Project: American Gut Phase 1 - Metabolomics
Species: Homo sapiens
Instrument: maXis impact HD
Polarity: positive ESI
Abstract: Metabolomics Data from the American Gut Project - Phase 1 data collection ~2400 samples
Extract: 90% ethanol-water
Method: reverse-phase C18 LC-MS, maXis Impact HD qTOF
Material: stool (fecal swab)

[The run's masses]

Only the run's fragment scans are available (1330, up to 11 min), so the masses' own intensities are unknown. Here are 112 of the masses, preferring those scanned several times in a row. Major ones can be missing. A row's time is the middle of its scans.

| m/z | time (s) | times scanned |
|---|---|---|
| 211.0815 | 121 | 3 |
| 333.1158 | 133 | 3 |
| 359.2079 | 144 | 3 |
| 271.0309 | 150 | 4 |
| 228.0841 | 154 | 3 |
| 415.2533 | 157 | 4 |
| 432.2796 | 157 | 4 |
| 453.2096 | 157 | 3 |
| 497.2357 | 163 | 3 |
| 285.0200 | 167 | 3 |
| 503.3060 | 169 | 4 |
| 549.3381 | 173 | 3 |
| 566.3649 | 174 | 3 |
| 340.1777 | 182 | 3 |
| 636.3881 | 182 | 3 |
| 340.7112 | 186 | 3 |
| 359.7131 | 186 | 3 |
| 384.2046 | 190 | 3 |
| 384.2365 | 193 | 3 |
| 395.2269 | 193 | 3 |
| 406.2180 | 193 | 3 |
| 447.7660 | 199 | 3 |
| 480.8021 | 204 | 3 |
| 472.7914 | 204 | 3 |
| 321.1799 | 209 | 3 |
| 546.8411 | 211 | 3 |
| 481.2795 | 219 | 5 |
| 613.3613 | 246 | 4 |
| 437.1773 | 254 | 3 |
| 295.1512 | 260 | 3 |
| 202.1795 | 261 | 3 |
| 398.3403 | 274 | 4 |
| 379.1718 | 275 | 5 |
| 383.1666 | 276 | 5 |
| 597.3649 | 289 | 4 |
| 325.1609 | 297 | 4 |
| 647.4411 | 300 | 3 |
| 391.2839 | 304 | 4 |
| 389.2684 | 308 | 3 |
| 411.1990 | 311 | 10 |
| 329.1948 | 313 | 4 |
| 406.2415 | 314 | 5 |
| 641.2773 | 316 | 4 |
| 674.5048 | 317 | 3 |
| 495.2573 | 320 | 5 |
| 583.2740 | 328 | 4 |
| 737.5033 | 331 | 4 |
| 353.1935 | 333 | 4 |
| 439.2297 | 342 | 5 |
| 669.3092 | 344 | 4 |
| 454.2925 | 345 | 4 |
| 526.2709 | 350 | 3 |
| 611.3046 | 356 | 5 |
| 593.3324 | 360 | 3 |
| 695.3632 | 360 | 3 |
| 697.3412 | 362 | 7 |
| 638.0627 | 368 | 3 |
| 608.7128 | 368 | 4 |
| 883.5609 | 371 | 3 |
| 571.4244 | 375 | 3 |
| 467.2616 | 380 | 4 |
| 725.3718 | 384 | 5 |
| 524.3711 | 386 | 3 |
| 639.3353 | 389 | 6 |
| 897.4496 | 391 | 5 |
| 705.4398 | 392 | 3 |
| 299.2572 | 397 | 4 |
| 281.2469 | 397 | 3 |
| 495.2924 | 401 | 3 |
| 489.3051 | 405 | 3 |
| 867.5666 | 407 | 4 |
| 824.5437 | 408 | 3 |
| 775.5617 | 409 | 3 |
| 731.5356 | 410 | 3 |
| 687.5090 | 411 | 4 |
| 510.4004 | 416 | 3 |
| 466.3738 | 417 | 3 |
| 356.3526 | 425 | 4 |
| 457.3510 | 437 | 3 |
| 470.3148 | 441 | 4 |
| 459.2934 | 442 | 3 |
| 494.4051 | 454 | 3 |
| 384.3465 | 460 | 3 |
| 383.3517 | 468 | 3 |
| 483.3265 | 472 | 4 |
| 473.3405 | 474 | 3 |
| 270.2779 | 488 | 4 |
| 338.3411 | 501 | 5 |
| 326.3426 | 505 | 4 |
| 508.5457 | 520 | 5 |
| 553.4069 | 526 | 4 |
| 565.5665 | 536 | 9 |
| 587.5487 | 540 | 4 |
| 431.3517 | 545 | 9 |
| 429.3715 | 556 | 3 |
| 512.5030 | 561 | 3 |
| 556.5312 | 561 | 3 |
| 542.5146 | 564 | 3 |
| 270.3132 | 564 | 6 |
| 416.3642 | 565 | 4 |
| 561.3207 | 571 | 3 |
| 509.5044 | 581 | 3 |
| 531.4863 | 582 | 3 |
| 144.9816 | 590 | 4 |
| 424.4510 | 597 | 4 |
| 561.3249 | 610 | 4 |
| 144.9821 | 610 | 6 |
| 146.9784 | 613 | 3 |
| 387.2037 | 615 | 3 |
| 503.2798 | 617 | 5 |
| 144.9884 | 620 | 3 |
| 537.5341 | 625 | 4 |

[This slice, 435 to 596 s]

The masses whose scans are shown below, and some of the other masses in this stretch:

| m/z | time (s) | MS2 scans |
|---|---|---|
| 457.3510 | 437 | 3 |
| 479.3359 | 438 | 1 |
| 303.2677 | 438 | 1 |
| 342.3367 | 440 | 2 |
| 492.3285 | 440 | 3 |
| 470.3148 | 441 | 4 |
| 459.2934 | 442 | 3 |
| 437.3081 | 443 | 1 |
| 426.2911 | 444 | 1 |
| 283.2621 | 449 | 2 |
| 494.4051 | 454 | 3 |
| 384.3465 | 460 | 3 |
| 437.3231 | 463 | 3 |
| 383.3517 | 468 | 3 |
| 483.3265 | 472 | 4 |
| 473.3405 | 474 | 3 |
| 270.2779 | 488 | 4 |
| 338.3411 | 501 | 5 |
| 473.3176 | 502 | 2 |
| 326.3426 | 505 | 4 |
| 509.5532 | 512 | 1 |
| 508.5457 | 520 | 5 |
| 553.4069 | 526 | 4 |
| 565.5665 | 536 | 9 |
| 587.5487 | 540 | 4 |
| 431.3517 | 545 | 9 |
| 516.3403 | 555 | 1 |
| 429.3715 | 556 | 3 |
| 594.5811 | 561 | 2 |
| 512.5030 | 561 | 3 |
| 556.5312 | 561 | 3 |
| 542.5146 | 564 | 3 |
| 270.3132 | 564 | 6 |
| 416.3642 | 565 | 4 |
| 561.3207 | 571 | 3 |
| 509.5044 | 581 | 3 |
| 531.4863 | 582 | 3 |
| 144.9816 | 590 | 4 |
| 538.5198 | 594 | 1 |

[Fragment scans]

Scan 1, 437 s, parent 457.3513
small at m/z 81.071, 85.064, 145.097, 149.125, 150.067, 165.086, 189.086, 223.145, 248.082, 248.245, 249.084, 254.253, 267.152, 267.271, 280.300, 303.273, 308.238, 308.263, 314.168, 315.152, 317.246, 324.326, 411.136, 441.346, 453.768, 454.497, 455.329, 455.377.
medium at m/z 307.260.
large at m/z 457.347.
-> Small ions: 145.097 C6H13N2O2+, 81.071 C6H9+.

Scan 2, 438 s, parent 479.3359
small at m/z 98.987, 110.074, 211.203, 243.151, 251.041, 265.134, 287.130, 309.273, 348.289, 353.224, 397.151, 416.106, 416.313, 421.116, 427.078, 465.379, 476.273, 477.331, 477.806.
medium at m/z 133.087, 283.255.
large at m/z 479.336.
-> Ion formula probably C28H47O6+. This scan alone may not settle the call.

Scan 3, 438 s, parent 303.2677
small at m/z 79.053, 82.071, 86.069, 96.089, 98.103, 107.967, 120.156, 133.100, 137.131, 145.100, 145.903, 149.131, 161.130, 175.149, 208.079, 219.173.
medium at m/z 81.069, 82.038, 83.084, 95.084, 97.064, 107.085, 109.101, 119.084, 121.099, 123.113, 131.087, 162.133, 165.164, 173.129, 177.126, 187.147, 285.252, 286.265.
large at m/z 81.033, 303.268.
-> Composition C21H35O+; not identified further.

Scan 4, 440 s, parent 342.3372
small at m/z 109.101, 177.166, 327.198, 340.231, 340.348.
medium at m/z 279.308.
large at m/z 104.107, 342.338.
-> Ion formula probably C21H44NO2+.
Candidates for C21H43NO2 [M+H]+, with the chance of each: N-[(2R)-1-hydroxy-3-methylbutan-2-yl]hexadecanamide, CCCCCCCCCCCCCCCC(=O)NC(CO)C(C)C 27% | 3-(dimethylamino)propyl hexadecanoate, CCCCCCCCCCCCCCCC(=O)OCCCN(C)C 6% | not listed 67%

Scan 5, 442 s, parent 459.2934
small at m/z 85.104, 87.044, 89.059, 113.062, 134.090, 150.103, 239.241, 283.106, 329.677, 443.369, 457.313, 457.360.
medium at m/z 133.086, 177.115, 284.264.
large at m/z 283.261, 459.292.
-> Neutral losses: C6H8O6 to 283.261. Ion formula probably C24H43O8+. This scan alone may not settle the call.

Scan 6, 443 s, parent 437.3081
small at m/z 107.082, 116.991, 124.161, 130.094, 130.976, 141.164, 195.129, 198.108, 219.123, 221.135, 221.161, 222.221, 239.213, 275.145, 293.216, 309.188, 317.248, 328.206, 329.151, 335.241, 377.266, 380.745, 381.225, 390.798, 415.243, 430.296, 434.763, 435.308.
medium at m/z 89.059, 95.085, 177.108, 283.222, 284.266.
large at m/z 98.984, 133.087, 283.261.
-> Ion formula probably C22H45O8+. This scan alone may not settle the call.

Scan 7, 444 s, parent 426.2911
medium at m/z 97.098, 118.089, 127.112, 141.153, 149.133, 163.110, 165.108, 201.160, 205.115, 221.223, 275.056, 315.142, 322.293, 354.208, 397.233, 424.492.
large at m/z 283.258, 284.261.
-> Small ions: 149.133 C11H17+, 127.112 C8H15O+.

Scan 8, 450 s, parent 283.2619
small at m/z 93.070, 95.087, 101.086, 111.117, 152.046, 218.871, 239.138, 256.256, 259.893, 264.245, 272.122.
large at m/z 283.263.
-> Composition C18H35O2+; not identified further. This scan alone may not settle the call.

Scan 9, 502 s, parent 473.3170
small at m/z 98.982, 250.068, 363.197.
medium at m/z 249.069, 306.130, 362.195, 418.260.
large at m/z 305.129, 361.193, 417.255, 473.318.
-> Likely formula C29H45O3P ([M+H]+, ion C29H46O3P+). Class: Benzene and substituted derivatives.
Candidates for C29H45O3P [M+H]+, with the chance of each: CC(C)(C)c1ccc(OP(C)(=O)Oc2ccc(C(C)(C)C)cc2C(C)(C)C)c(C(C)(C)C)c1 25% | bis(2,4-ditert-butylphenyl) methyl phosphite, COP(Oc1ccc(C(C)(C)C)cc1C(C)(C)C)Oc1ccc(C(C)(C)C)cc1C(C)(C)C 14% | Cc1cc(C(C)(C)C)c(OP(O)Oc2ccc(C(C)(C)C)cc2C(C)(C)C)c(C(C)(C)C)c1 11% | not listed 50%

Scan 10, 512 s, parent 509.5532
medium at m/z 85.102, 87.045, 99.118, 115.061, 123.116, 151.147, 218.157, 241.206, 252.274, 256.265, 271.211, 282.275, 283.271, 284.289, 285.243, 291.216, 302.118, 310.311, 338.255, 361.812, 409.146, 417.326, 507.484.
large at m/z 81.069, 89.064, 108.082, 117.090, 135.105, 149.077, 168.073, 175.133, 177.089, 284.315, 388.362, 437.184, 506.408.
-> Small ions: 123.116 C9H15+, 87.045 C4H7O2+, 85.102 C6H13+, 81.069 C6H9+.

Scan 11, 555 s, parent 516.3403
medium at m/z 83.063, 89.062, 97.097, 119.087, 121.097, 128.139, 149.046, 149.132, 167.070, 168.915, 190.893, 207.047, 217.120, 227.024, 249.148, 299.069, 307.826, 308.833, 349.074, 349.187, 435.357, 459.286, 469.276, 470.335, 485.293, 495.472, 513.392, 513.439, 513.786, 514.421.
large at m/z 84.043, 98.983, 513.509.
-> Neutral losses: CH2O2 to 470.335. Small ions: 149.132 C11H17+, 121.097 C4H13N2O2+, 84.043 C4H6NO+. Possible markers: 84.043 (glutamate or glutamine fragment).

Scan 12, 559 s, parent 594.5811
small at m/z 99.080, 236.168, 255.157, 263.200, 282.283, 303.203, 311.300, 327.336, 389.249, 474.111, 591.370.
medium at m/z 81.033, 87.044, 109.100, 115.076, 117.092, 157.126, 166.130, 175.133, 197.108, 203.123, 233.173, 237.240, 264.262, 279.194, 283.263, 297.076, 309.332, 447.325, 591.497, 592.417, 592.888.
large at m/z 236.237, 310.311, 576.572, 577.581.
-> Composition C38H76NO3+; not identified further.

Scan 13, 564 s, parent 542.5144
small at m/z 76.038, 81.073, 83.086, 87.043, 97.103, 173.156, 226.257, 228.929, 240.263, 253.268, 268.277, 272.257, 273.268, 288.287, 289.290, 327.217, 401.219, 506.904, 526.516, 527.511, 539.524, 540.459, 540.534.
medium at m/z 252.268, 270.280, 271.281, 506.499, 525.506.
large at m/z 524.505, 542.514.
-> Likely formula C33H67NO4 ([M+H]+, ion C33H68NO4+). Class: Sphingolipids.

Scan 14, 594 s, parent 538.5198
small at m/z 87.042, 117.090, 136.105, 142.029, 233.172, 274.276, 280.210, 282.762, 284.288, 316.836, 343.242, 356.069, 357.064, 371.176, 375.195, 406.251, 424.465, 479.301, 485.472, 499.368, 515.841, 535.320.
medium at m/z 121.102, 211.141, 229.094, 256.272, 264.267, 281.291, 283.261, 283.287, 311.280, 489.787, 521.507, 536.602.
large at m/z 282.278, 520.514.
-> Level 3: Cer 18:1;O2/16:0 | C34H67NO3 | [M+H]+. Double-bond positions are not determined.

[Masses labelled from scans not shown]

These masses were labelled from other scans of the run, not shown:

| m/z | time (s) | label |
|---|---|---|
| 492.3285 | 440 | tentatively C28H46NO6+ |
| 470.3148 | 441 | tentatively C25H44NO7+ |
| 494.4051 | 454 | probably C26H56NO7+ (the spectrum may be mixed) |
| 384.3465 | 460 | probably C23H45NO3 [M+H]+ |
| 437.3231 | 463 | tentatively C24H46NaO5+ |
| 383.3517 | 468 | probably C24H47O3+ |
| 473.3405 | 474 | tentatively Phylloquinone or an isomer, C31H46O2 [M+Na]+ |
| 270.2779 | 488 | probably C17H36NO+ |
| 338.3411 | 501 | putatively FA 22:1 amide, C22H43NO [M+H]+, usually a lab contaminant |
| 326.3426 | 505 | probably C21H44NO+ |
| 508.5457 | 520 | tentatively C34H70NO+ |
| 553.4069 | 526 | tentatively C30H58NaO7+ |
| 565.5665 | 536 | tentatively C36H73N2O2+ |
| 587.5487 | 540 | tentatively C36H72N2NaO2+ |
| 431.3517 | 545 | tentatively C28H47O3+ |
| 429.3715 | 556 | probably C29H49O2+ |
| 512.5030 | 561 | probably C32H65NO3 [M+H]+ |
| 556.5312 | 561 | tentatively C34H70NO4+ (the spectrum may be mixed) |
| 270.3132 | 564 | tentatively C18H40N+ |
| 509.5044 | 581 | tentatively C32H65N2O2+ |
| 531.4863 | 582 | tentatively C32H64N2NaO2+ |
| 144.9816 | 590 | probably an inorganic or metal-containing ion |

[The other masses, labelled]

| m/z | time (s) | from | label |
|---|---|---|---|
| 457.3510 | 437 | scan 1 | unassigned |
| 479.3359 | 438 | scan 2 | tentatively C28H47O6+ |
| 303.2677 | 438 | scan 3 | probably C21H35O+ |
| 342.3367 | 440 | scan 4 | tentatively C21H44NO2+ |
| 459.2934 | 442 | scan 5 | tentatively C24H43O8+ |
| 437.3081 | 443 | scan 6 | tentatively C22H45O8+ |
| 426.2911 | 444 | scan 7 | unassigned |
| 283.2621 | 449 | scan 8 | probably C18H35O2+ |
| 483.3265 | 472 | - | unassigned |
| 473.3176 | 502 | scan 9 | probably C29H45O3P [M+H]+ |
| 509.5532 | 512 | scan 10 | unassigned |
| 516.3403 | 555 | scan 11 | unassigned |
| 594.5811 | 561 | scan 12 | C38H76NO3+ |
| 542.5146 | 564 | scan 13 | probably C33H67NO4 [M+H]+ |
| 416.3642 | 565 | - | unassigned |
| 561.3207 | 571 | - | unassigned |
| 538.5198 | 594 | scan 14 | Cer 18:1;O2/16:0, C34H67NO3 [M+H]+ |